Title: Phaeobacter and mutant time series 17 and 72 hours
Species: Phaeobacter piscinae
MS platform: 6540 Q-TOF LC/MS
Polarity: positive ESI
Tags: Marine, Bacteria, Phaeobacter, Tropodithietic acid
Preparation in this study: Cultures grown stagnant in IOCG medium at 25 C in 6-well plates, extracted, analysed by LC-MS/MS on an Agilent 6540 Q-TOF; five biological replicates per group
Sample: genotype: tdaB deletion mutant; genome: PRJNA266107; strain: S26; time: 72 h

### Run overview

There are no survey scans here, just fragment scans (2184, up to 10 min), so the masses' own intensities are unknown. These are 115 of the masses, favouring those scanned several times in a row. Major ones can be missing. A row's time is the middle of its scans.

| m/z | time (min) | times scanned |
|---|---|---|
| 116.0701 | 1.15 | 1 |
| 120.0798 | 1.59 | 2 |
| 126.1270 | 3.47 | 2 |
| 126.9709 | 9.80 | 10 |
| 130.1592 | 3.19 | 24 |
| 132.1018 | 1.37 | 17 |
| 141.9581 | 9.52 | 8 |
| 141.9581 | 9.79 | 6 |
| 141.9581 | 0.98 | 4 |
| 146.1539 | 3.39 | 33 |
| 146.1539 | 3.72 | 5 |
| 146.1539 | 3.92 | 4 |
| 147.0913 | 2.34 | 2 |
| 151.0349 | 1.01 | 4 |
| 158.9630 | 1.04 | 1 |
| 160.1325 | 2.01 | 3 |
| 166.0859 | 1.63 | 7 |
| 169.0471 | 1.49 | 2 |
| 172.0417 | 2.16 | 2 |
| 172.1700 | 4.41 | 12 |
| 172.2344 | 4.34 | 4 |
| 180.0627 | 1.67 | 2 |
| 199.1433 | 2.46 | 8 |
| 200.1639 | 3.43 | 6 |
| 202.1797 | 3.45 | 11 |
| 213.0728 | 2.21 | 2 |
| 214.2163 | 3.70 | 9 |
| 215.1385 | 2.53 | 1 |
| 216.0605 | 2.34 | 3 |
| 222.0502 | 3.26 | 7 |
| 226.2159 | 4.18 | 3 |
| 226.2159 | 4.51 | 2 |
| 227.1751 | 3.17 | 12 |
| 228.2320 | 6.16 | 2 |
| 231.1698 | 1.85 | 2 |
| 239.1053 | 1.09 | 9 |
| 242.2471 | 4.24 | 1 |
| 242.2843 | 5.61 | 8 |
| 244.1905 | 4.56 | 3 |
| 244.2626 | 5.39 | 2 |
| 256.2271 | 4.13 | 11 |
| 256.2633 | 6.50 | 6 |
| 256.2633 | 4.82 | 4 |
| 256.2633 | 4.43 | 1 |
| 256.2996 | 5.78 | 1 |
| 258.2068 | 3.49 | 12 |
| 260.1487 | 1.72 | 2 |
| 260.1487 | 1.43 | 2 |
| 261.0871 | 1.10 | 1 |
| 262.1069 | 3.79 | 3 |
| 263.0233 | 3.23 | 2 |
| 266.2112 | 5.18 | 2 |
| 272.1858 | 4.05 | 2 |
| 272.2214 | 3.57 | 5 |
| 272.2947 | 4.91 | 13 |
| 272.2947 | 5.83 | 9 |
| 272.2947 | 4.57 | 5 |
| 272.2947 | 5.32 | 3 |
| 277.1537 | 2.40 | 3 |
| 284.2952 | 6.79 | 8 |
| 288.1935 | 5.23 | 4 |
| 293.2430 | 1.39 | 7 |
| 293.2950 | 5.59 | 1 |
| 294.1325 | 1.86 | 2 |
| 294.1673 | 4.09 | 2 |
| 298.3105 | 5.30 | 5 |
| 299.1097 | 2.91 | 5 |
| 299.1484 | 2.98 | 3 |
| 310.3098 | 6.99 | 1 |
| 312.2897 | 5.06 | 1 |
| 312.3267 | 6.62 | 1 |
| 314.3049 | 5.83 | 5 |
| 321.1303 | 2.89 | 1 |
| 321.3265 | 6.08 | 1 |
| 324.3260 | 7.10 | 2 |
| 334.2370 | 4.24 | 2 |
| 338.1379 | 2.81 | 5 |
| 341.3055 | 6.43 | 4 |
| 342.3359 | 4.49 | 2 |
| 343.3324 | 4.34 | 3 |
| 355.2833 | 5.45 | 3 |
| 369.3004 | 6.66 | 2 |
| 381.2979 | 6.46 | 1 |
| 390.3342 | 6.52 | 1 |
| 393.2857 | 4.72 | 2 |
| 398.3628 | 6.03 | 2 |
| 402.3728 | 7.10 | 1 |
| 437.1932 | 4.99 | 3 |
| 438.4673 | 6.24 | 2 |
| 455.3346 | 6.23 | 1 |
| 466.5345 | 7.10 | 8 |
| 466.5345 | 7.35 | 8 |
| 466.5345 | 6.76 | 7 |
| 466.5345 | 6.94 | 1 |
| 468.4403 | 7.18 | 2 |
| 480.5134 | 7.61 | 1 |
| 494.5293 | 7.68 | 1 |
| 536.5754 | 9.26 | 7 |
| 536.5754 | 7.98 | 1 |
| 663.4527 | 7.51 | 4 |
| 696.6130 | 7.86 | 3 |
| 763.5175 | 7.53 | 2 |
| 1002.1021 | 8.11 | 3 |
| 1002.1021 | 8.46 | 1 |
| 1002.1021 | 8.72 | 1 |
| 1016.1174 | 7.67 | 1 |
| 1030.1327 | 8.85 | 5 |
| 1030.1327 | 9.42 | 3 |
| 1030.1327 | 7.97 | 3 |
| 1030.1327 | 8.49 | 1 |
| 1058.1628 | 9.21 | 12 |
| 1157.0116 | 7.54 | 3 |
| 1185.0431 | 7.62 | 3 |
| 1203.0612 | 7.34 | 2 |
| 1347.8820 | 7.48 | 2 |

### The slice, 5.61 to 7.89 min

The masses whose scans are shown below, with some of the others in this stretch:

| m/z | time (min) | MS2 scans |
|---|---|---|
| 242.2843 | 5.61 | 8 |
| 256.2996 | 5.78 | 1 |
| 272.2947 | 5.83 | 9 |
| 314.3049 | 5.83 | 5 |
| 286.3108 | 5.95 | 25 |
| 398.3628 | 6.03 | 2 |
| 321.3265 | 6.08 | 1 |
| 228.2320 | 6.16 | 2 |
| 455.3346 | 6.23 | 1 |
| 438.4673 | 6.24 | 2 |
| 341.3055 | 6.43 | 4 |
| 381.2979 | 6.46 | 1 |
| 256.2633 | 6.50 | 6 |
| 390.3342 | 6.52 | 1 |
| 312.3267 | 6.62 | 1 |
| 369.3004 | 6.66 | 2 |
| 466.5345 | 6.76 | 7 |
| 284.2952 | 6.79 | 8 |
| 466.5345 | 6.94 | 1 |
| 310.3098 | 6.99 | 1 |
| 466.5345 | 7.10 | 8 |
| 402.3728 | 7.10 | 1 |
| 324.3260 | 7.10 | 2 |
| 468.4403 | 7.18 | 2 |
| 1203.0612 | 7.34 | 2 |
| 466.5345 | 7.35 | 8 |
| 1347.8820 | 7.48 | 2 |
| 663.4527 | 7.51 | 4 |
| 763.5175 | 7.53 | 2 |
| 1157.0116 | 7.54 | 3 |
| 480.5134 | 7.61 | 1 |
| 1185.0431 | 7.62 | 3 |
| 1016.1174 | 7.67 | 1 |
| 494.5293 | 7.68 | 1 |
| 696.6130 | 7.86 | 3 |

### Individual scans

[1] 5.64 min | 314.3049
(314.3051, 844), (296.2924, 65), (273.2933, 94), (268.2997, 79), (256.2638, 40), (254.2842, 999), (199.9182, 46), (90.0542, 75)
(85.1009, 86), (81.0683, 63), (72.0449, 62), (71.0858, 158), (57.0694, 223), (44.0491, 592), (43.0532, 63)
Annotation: C19H40NO2+; most likely C19H39NO2 as [M+H]+. No structure assigned. Class: Carboxylic acids and derivatives.
Assigned peaks: m/z 43.0532 C3H7+; m/z 44.0491 C2H6N+; m/z 57.0694 C4H9+; m/z 71.0858 C5H11+; m/z 72.0449 C3H6NO+; m/z 85.1009 C6H13+; m/z 90.0542 C3H8NO2+; m/z 254.2842 C17H36N+ loss of C2H4O2; m/z 256.2638 C16H34NO+ loss of C3H6O; m/z 268.2997 C18H38N+ loss of CH2O2; m/z 296.2924 C19H38NO+ loss of H2O; m/z 314.3051 C19H40NO2+ precursor
Chance of each structure for C19H39NO2 [M+H]+: 3-(hexadecylamino)propanoic acid, CCCCCCCCCCCCCCCCNCCC(=O)O 0.27; something else 0.73

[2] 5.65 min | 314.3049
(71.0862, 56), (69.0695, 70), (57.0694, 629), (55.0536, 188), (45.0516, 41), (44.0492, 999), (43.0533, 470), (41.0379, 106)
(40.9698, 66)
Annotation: C19H40NO2+; most likely C19H39NO2 as [M+H]+. No structure assigned.
Assigned peaks: m/z 41.0379 C3H5+; m/z 43.0533 C3H7+; m/z 44.0492 C2H6N+; m/z 55.0536 C4H7+; m/z 57.0694 C4H9+; m/z 69.0695 C5H9+; m/z 71.0862 C5H11+

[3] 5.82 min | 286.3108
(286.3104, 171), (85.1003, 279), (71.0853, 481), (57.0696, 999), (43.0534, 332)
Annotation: The ion is C18H40NO+.
Assigned peaks: m/z 43.0534 C3H7+; m/z 57.0696 C4H9+; m/z 71.0853 C5H11+; m/z 85.1003 C6H13+; m/z 286.3104 C18H40NO+ precursor

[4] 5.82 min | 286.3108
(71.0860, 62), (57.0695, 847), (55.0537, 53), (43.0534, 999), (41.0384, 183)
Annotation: The ion is C18H40NO+.
Assigned peaks: m/z 41.0384 C3H5+; m/z 43.0534 C3H7+; m/z 55.0537 C4H7+; m/z 57.0695 C4H9+; m/z 71.0860 C5H11+

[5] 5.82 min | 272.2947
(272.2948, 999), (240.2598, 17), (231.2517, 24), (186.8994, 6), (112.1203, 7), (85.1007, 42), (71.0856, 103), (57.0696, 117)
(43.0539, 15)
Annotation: The ion is C17H38NO+.
Assigned peaks: m/z 43.0539 C3H7+; m/z 57.0696 C4H9+; m/z 71.0856 C5H11+; m/z 85.1007 C6H13+; m/z 272.2948 C17H38NO+ precursor

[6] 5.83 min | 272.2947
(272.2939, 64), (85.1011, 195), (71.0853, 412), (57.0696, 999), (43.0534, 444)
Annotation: The ion is C17H38NO+.
Assigned peaks: m/z 43.0534 C3H7+; m/z 57.0696 C4H9+; m/z 71.0853 C5H11+; m/z 85.1011 C6H13+; m/z 272.2939 C17H38NO+ precursor

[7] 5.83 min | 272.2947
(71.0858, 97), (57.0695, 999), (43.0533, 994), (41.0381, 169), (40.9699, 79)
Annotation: The ion is C17H38NO+.
Assigned peaks: m/z 41.0381 C3H5+; m/z 43.0533 C3H7+; m/z 57.0695 C4H9+; m/z 71.0858 C5H11+

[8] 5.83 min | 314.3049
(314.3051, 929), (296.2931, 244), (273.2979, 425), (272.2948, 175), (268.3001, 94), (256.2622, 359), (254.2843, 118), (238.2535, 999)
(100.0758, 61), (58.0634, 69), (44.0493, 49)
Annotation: C19H40NO2+; most likely C19H39NO2 as [M+H]+. No structure assigned.
Assigned peaks: m/z 44.0493 C2H6N+; m/z 100.0758 C5H10NO+; m/z 238.2535 C16H32N+ loss of C3H8O2; m/z 254.2843 C17H36N+ loss of C2H4O2; m/z 256.2622 C16H34NO+ loss of C3H6O; m/z 268.3001 C18H38N+ loss of CH2O2; m/z 272.2948 C17H38NO+ loss of C2H2O; m/z 296.2931 C19H38NO+ loss of H2O; m/z 314.3051 C19H40NO2+ precursor

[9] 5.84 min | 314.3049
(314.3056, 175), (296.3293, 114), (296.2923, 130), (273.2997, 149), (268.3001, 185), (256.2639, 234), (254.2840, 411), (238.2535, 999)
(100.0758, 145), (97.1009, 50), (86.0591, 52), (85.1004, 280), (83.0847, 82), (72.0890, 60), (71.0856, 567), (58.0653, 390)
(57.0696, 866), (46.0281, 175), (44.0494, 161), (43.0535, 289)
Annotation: C19H40NO2+; most likely C19H39NO2 as [M+H]+. No structure assigned.
Assigned peaks: m/z 43.0535 C3H7+; m/z 44.0494 C2H6N+; m/z 46.0281 CH4NO+; m/z 57.0696 C4H9+; m/z 58.0653 C3H8N+; m/z 71.0856 C5H11+; m/z 83.0847 C6H11+; m/z 85.1004 C6H13+; m/z 86.0591 C4H8NO+; m/z 97.1009 C7H13+; m/z 100.0758 C5H10NO+; m/z 238.2535 C16H32N+ loss of C3H8O2; m/z 254.2840 C17H36N+ loss of C2H4O2; m/z 256.2639 C16H34NO+ loss of C3H6O; m/z 268.3001 C18H38N+ loss of CH2O2; m/z 314.3056 C19H40NO2+ precursor

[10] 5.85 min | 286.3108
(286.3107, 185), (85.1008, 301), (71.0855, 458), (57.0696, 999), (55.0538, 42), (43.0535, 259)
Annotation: The ion is C18H40NO+.
Assigned peaks: m/z 43.0535 C3H7+; m/z 55.0538 C4H7+; m/z 57.0696 C4H9+; m/z 71.0855 C5H11+; m/z 85.1008 C6H13+; m/z 286.3107 C18H40NO+ precursor

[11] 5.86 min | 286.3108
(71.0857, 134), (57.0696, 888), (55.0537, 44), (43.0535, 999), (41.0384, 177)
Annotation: The ion is C18H40NO+.
Assigned peaks: m/z 41.0384 C3H5+; m/z 43.0535 C3H7+; m/z 55.0537 C4H7+; m/z 57.0696 C4H9+; m/z 71.0857 C5H11+

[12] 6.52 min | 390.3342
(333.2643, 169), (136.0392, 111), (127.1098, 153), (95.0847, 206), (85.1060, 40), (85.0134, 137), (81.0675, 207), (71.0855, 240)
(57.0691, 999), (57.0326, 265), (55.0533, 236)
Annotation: Best ion formula, uncertain: C25H44NO2+.
Assigned peaks: m/z 55.0533 C4H7+; m/z 57.0326 C3H5O+; m/z 57.0691 C4H9+; m/z 71.0855 C5H11+; m/z 95.0847 C7H11+; m/z 136.0392 C7H6NO2+; m/z 333.2643 C21H35NO2+•
Chance of each structure for C25H44NO2 [M]+: 2-pyridin-1-ium-1-ylethyl octadecanoate, CCCCCCCCCCCCCCCCCC(=O)OCC[n+]1ccccc1 0.12; something else 0.88

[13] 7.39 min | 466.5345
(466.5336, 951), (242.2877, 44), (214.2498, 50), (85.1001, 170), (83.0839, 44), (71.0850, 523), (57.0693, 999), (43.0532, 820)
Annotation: The ion is C32H68N+.
Assigned peaks: m/z 43.0532 C3H7+; m/z 57.0693 C4H9+; m/z 71.0850 C5H11+; m/z 85.1001 C6H13+; m/z 466.5336 C32H68N+ precursor

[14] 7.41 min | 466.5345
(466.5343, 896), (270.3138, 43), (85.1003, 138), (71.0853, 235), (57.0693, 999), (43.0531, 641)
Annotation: The ion is C32H68N+.
Assigned peaks: m/z 43.0531 C3H7+; m/z 57.0693 C4H9+; m/z 71.0853 C5H11+; m/z 85.1003 C6H13+; m/z 270.3138 C18H40N+; m/z 466.5343 C32H68N+ precursor

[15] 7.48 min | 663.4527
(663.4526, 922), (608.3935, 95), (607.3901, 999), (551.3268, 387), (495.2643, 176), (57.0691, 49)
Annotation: Tentative: Tris(2,4-di-tert-butylphenyl)phosphate (C42H63O4P, [M+H]+), CC(C)(C)c1ccc(OP(=O)(Oc2ccc(C(C)(C)C)cc2C(C)(C)C)Oc2ccc(C(C)(C)C)cc2C(C)(C)C)c(C(C)(C)C)c1, or a close isomer.
Assigned peaks: m/z 495.2643 C30H40O4P+; m/z 551.3268 C34H48O4P+; m/z 607.3901 C38H56O4P+ loss of C4H8; m/z 663.4526 C42H64O4P+ precursor

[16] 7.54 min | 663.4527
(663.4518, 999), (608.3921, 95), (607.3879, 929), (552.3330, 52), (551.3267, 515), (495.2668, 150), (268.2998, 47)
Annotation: Level 3: C42H63O4P | [M+H]+ | Tris(2,4-di-tert-butylphenyl)phosphate or isomer | CC(C)(C)c1ccc(OP(=O)(Oc2ccc(C(C)(C)C)cc2C(C)(C)C)Oc2ccc(C(C)(C)C)cc2C(C)(C)C)c(C(C)(C)C)c1.
Assigned peaks: m/z 495.2668 C30H40O4P+; m/z 551.3267 C34H48O4P+; m/z 607.3879 C38H56O4P+ loss of C4H8; m/z 663.4518 C42H64O4P+ precursor

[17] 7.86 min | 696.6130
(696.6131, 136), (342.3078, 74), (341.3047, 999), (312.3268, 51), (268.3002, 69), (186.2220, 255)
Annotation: Formula C42H81NO6 ([M+H]+), rings plus double bonds: 3. No structure assigned.
Assigned peaks: m/z 186.2220 C12H28N+; m/z 268.3002 C18H38N+; m/z 312.3268 C20H42NO+; m/z 341.3047 C21H41O3+; m/z 696.6131 C42H82NO6+ precursor

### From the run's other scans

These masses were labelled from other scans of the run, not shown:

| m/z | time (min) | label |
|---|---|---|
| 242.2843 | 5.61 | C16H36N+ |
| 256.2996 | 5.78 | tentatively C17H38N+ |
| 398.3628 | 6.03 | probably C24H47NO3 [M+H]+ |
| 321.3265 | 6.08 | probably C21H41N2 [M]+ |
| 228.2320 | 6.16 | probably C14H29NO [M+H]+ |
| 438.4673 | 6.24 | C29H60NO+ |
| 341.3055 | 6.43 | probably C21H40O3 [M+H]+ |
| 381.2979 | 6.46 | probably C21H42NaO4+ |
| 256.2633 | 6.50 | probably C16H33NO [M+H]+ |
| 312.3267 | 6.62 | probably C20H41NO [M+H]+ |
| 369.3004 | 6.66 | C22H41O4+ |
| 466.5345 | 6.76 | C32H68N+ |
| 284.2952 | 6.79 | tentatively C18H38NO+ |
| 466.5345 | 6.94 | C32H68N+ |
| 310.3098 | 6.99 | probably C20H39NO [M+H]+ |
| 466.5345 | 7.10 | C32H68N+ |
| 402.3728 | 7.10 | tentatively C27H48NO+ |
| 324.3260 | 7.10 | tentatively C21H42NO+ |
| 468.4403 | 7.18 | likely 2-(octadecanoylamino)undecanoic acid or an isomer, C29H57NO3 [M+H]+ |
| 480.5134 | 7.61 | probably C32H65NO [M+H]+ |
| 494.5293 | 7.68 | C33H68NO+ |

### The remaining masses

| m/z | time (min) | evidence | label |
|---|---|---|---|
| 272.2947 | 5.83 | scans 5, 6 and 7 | C17H38NO+ |
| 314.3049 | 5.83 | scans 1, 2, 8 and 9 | probably C19H39NO2 [M+H]+ |
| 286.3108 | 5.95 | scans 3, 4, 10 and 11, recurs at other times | C18H40NO+ (perhaps background, or a peak's tail) |
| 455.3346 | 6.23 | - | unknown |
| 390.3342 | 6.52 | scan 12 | tentatively C25H44NO2+ |
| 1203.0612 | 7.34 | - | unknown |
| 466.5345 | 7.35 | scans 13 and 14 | C32H68N+ |
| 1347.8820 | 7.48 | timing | probably [2M+Na]+ of the molecule that gives 663.4527 (tentatively Tris(2,4-di-tert-butylphenyl)phosphate or an isomer), usually a lab contaminant |
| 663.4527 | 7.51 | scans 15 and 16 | tentatively Tris(2,4-di-tert-butylphenyl)phosphate or an isomer, C42H63O4P [M+H]+, usually a lab contaminant |
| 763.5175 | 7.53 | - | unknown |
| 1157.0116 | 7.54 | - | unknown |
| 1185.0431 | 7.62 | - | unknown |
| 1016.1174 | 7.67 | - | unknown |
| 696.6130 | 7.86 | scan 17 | probably C42H81NO6 [M+H]+ |

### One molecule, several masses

- At 7.51 min, 2 masses probably come from one molecule, tentatively Tris(2,4-di-tert-butylphenyl)phosphate or an isomer (C42H63O4P), usually a lab contaminant: 663.4527 [M+H]+ and 1347.8820 [2M+Na]+.